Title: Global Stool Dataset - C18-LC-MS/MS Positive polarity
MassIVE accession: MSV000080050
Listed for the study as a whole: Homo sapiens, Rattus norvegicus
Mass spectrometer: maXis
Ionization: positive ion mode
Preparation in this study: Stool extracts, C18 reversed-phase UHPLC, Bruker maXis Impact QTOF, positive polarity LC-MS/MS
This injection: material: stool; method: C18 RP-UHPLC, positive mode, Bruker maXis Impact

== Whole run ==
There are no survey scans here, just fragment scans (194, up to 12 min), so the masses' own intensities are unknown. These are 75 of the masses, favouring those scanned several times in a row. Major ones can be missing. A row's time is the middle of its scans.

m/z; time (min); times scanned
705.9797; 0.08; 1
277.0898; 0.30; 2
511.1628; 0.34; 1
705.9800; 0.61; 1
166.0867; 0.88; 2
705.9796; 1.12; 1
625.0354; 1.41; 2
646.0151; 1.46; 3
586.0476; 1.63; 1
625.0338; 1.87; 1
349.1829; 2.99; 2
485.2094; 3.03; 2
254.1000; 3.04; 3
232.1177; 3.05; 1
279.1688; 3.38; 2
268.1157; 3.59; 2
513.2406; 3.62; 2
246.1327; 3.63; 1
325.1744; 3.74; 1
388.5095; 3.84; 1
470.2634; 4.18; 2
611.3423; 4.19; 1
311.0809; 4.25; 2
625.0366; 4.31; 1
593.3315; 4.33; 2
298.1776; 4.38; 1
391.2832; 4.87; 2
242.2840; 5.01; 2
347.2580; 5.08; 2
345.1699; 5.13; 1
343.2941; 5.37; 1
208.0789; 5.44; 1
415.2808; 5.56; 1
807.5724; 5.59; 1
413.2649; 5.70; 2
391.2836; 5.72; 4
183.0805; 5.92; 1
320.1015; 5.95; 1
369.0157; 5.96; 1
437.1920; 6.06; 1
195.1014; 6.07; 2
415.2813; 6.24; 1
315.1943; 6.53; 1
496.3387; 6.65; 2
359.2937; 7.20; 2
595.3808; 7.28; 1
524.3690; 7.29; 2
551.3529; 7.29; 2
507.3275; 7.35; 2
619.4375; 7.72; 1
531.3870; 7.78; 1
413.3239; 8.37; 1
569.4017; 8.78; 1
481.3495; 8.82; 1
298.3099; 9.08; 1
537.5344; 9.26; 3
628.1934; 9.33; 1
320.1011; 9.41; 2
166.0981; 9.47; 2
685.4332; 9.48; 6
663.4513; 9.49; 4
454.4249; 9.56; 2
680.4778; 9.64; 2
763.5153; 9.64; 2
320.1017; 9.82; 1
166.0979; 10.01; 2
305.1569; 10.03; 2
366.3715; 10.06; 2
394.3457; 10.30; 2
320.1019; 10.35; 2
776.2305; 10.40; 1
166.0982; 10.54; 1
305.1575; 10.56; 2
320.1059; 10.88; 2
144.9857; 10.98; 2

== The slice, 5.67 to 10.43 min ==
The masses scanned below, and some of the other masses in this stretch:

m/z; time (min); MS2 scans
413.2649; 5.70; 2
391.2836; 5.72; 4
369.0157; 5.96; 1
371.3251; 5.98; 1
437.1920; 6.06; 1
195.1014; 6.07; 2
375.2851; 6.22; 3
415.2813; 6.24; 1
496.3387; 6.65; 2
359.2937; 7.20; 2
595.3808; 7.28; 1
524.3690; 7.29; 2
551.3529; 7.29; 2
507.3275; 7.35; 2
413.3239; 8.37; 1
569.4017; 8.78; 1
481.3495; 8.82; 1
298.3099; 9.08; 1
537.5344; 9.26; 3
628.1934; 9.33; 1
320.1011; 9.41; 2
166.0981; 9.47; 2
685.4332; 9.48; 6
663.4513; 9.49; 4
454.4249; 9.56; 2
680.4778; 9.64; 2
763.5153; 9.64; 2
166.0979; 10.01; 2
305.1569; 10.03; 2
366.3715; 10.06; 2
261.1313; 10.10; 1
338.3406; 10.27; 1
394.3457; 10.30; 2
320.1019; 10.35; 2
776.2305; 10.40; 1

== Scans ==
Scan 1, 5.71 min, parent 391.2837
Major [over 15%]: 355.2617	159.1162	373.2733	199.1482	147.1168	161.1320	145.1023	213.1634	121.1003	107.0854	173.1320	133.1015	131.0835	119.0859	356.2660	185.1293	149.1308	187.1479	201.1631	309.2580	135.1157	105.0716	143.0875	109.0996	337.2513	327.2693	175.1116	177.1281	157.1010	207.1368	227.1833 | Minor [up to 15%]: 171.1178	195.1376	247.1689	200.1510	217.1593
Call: Likely formula C24H38O4 ([M+H]+, ion C24H39O4+). Confidence 0.79. Class: Steroids and steroid derivatives.
Structure candidates for C24H38O4 [M+H]+, most likely first:
CC(CCC(=O)O)C1CCC2C3CC(=O)C4CC(O)CCC4(C)C3CCC12C: 9%
3beta,7beta-Dihydroxychol-5-en-24-oic Acid, CC(CCC(=O)O)C1CCC2C3C(O)C=C4CC(O)CCC4(C)C3CCC12C: 5%
not listed: 86%
Peak assignments:
373.2733 C24H37O3+
355.2617 C24H35O2+
337.2513 C24H33O+
327.2693 C23H35O+
309.2580 C23H33+
247.1689 C16H23O2+
217.1593 C15H21O+
213.1634 C16H21+
207.1368 C13H19O2+
201.1631 C15H21+
199.1482 C15H19+
195.1376 C12H19O2+
187.1479 C14H19+
177.1281 C12H17O+
175.1116 C12H15O+
173.1320 C13H17+
171.1178 C13H15+
161.1320 C12H17+
159.1162 C12H15+
157.1010 C12H13+
149.1308 C11H17+
147.1168 C11H15+
135.1157 C10H15+
133.1015 C10H13+
121.1003 C9H13+
119.0859 C9H11+
109.0996 C8H13+
107.0854 C8H11+

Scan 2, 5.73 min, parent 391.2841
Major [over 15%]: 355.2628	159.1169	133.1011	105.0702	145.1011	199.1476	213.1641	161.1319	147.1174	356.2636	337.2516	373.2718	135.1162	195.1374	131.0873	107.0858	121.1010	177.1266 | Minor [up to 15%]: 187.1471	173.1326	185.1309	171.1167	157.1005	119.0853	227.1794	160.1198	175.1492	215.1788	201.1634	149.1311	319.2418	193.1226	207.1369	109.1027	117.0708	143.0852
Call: Likely formula C24H38O4 ([M+H]+, ion C24H39O4+). Confidence 0.80. Class: Steroids and steroid derivatives.
Structure candidates for C24H38O4 [M+H]+, most likely first:
CC(CCC(=O)O)C1CCC2C3CC(=O)C4CC(O)CCC4(C)C3CCC12C: 9%
3beta,7beta-Dihydroxychol-5-en-24-oic Acid, CC(CCC(=O)O)C1CCC2C3C(O)C=C4CC(O)CCC4(C)C3CCC12C: 5%
not listed: 86%
Peak assignments:
373.2718 C24H37O3+
355.2628 C24H35O2+
337.2516 C24H33O+
319.2418 C24H31+
227.1794 C17H23+
215.1788 C16H23+
213.1641 C16H21+
207.1369 C13H19O2+
201.1634 C15H21+
199.1476 C15H19+
195.1374 C12H19O2+
193.1226 C12H17O2+
187.1471 C14H19+
185.1309 C14H17+
177.1266 C12H17O+
173.1326 C13H17+
171.1167 C13H15+
161.1319 C12H17+
159.1169 C12H15+
157.1005 C12H13+
149.1311 C11H17+
147.1174 C11H15+
145.1011 C11H13+
143.0852 C11H11+
135.1162 C10H15+
133.1011 C10H13+
121.1010 C9H13+
119.0853 C9H11+
117.0708 C9H9+
107.0858 C8H11+
105.0702 C8H9+

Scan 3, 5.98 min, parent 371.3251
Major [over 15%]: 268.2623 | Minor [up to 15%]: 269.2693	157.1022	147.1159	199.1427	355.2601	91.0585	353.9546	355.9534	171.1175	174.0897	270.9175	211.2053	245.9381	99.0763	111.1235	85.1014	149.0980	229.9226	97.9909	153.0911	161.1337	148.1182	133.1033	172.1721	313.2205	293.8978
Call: Ion formula probably C21H43N2O3+. Confidence 0.78.
Peak assignments:
268.2623 C17H34NO+
211.2053 C14H27O+
199.1427 C10H19N2O2+
171.1175 C13H15+
157.1022 C12H13+
153.0911 C9H13O2+
147.1159 C11H15+
85.1014 C6H13+

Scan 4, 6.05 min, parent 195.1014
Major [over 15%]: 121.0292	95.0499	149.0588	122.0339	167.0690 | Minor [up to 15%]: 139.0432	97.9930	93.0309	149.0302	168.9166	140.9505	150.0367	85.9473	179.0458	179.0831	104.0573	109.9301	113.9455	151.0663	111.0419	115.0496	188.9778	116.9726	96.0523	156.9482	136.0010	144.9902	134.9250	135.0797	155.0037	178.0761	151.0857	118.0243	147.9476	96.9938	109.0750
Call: Likely formula C11H14O3 ([M+H]+, ion C11H15O3+). Confidence 0.92.
Structure candidates for C11H14O3 [M+H]+, most likely first:
Butyl paraben, CCCCOC(=O)c1ccc(O)cc1: 28%
Ethyl 4-ethoxybenzoate, CCOC(=O)c1ccc(OCC)cc1: 6%
Isobutyl 4-hydroxybenzoate, CC(C)COC(=O)c1ccc(O)cc1: 5%
not listed: 61%
Peak assignments:
167.0690 C9H11O3+
149.0588 C9H9O2+
135.0797 C9H11O+
121.0292 C7H5O2+
95.0499 C6H7O+

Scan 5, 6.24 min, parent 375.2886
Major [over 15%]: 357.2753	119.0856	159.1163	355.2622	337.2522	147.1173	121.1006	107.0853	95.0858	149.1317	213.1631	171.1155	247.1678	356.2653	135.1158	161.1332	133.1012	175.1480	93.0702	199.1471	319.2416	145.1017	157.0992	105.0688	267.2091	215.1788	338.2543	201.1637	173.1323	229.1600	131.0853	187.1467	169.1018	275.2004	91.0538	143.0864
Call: The ion is C24H39O3+. Confidence 1.00. Class: Steroids and steroid derivatives.
Peak assignments:
357.2753 C24H37O2+
275.2004 C18H27O2+
247.1678 C16H23O2+
229.1600 C16H21O+
215.1788 C16H23+
213.1631 C16H21+
201.1637 C15H21+
199.1471 C15H19+
187.1467 C14H19+
175.1480 C13H19+
173.1323 C13H17+
171.1155 C13H15+
169.1018 C13H13+
161.1332 C12H17+
159.1163 C12H15+
149.1317 C11H17+
147.1173 C11H15+
145.1017 C11H13+
143.0864 C11H11+
135.1158 C10H15+
133.1012 C10H13+
131.0853 C10H11+
121.1006 C9H13+
119.0856 C9H11+
107.0853 C8H11+
105.0688 C8H9+
95.0858 C7H11+
93.0702 C7H9+
91.0538 C7H7+

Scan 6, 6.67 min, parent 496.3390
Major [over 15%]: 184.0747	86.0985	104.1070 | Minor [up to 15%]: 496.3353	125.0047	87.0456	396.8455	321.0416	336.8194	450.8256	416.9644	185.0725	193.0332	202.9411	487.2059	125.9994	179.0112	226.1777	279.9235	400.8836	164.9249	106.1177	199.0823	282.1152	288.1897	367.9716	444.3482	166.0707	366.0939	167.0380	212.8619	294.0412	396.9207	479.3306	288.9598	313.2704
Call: LPC 16:0, C24H50NO7P, [M+H]+; lysophosphatidylcholine by its class-specific fragments. The spectrum gives chain length, not branching or attachment site.
Peak assignments:
496.3353 precursor
313.2704 C19H37O3+
226.1777 C13H24NO2+
184.0747 C12H10NO+
104.1070 C5H14NO+

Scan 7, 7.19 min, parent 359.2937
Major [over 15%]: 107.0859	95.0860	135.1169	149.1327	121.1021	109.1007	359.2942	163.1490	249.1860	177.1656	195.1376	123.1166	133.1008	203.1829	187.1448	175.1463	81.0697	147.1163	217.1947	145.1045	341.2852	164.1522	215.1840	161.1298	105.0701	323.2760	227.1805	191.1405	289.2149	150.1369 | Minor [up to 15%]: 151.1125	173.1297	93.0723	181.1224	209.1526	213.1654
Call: [M+H-H2O]+, C24H40O3, CC(CCC(=O)O)C1CCC2C3CCC4CC(O)CCC4(C)C3CCC12C, Lithocholic acid [level 2]. Belongs to Steroids and steroid derivatives.
Peak assignments:
359.2942 precursor
341.2852 C24H37O+
249.1860 C16H25O2+
227.1805 C17H23+
217.1947 C16H25+
209.1526 C13H21O2+
195.1376 C12H19O2+
181.1224 C11H17O2+
175.1463 C13H19+
163.1490 C12H19+
151.1125 C10H15O+
149.1327 C11H17+
147.1163 C11H15+
135.1169 C10H15+
133.1008 C10H13+
123.1166 C9H15+
121.1021 C9H13+
109.1007 C8H13+
107.0859 C8H11+
105.0701 C8H9+
95.0860 C7H11+

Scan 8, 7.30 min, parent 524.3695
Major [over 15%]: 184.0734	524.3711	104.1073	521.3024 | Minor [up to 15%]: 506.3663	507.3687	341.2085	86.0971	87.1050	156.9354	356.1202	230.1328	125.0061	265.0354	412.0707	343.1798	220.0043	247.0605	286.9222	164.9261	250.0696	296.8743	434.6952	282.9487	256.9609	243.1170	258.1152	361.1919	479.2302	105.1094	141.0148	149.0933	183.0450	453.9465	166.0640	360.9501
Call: [M+H]+ of LPC 18:0, C26H54NO7P (rule-based lipid annotation). The spectrum gives chain length, not branching or attachment site.
Peak assignments:
524.3711 precursor
341.2085 C15H34O6P+
184.0734 C5H15NO4P+
166.0640 C12H8N+
104.1073 C5H14NO+
86.0971 C5H12N+

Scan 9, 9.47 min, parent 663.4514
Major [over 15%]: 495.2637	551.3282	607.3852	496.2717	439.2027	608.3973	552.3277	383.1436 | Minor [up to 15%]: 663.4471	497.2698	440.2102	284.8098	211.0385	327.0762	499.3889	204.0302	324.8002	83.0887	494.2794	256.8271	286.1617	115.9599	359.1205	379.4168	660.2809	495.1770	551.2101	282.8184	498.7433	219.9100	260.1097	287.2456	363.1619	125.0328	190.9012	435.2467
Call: [M+H]+ of C42H63O4P. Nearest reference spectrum Tris(2,4-di-tert-butylphenyl)phosphate, CC(C)(C)c1ccc(OP(=O)(Oc2ccc(C(C)(C)C)cc2C(C)(C)C)Oc2ccc(C(C)(C)C)cc2C(C)(C)C)c(C(C)(C)C)c1; the fit is partial, so an isomer is as likely. Class: Organic acids and derivatives / Organic phosphoric acids and derivatives.
Peak assignments:
663.4471 precursor
551.3282 C34H48O4P+
495.2637 C30H40O4P+
439.2027 C26H32O4P+
327.0762 C18H16O4P+

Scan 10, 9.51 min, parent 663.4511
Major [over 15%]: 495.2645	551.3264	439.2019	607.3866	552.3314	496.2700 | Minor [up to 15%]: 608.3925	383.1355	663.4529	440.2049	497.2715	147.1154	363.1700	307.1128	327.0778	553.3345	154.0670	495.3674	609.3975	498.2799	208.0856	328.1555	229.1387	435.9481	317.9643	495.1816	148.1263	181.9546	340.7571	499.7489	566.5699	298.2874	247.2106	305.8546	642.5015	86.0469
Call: Putatively Tris(2,4-di-tert-butylphenyl)phosphate (C42H63O4P, [M+H]+): CC(C)(C)c1ccc(OP(=O)(Oc2ccc(C(C)(C)C)cc2C(C)(C)C)Oc2ccc(C(C)(C)C)cc2C(C)(C)C)c(C(C)(C)C)c1 Regioisomers cannot be ruled out by MS2. Belongs to Organic acids and derivatives > Organic phosphoric acids and derivatives.
Peak assignments:
663.4529 precursor
607.3866 C38H56O4P+
551.3264 C34H48O4P+
495.2645 C30H40O4P+
439.2019 C26H32O4P+

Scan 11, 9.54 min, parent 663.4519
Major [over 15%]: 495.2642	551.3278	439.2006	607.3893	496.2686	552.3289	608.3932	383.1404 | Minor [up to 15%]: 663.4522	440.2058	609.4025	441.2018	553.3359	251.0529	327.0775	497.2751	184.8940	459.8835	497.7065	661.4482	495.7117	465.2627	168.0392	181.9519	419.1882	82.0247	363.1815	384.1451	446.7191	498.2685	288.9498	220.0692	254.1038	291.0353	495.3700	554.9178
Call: [M+H]+, C42H63O4P, CC(C)(C)c1ccc(OP(=O)(Oc2ccc(C(C)(C)C)cc2C(C)(C)C)Oc2ccc(C(C)(C)C)cc2C(C)(C)C)c(C(C)(C)C)c1, Tris(2,4-di-tert-butylphenyl)phosphate [level 2]. Compound class: Organic phosphoric acids and derivatives.
Peak assignments:
609.4025 C38H58O4P+
607.3893 C38H56O4P+
551.3278 C34H48O4P+
495.2642 C30H40O4P+
439.2006 C26H32O4P+
383.1404 C22H24O4P+

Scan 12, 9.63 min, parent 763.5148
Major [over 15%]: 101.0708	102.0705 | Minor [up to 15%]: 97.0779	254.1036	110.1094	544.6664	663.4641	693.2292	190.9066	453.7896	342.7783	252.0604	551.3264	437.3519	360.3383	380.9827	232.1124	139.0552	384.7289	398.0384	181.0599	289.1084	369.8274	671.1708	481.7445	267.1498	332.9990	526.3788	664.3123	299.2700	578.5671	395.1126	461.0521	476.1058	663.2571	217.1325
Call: Fragments with one fitting formula: 101.0708 C4H9N2O+.

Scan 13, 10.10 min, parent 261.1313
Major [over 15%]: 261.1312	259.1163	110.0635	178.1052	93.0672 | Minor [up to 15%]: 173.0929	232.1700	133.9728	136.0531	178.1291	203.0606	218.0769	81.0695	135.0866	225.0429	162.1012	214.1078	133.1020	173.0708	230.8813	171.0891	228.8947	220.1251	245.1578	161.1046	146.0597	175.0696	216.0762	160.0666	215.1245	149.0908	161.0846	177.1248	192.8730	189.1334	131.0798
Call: Neutral losses: CH2O2 to 215.1245, C6H12O6 to 81.0695. Fragments with one fitting formula: 133.1020 C10H13+, 131.0798 C5H11N2O2+, 81.0695 C6H9+.

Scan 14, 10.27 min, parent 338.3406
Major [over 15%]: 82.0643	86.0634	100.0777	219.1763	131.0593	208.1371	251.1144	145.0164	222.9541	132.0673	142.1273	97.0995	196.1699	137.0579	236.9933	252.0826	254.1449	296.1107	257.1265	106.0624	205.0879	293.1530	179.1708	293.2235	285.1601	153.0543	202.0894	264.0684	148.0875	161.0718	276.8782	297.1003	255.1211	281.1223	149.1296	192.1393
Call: Ion formula probably C22H44NO+. The call may need more than this one scan. Some main peaks are unassigned, so the spectrum may be mixed.

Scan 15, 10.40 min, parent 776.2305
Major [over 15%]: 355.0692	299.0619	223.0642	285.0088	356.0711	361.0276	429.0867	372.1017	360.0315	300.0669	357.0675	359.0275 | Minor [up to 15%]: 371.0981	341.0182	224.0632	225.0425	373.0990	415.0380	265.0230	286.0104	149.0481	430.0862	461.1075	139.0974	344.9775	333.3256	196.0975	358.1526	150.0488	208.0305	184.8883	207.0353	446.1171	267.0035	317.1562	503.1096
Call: Likely siloxane background ion. A better scan would help confirm this. Confidence 0.93.

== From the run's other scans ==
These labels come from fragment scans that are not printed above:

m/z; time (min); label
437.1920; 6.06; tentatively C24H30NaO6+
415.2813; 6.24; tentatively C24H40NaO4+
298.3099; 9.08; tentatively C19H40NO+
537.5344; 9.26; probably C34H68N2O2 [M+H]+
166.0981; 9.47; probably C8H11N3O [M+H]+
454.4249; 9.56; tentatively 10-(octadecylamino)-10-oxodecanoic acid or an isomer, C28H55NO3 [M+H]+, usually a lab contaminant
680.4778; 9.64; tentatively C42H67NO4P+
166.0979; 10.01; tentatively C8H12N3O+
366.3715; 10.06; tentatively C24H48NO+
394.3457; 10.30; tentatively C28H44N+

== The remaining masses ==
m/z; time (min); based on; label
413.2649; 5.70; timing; probably [M+Na]+ of the molecule that gives 391.2836 (C24H38O4)
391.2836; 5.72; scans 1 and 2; probably C24H38O4 [M+H]+
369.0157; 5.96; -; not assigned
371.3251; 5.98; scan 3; tentatively C21H43N2O3+
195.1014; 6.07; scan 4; probably C11H14O3 [M+H]+
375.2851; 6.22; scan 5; C24H39O3+
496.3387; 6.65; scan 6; LPC 16:0, C24H50NO7P [M+H]+
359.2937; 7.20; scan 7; putatively Lithocholic acid, C24H40O3 [M+H-H2O]+
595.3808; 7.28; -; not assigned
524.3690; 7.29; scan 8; LPC 18:0, C26H54NO7P [M+H]+
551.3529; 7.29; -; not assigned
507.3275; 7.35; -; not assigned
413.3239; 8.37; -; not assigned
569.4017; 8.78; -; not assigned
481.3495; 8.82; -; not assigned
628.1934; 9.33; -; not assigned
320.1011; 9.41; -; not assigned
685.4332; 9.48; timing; probably [M+Na]+ of the molecule that gives 663.4513 (putatively Tris(2,4-di-tert-butylphenyl)phosphate), usually a lab contaminant
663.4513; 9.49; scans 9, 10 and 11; putatively Tris(2,4-di-tert-butylphenyl)phosphate, C42H63O4P [M+H]+, usually a lab contaminant
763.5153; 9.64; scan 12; not assigned
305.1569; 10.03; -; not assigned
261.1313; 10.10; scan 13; not assigned
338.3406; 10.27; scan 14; tentatively C22H44NO+ (the spectrum may be mixed)
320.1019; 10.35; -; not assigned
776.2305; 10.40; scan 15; probably a siloxane background ion

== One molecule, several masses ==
- At 5.72 min, 2 masses probably come from one molecule, C24H38O4: 391.2836 [M+H]+ and 413.2649 [M+Na]+.
- At 9.49 min, 2 masses probably come from one molecule, putatively Tris(2,4-di-tert-butylphenyl)phosphate (C42H63O4P), usually a lab contaminant: 663.4513 [M+H]+ and 685.4332 [M+Na]+.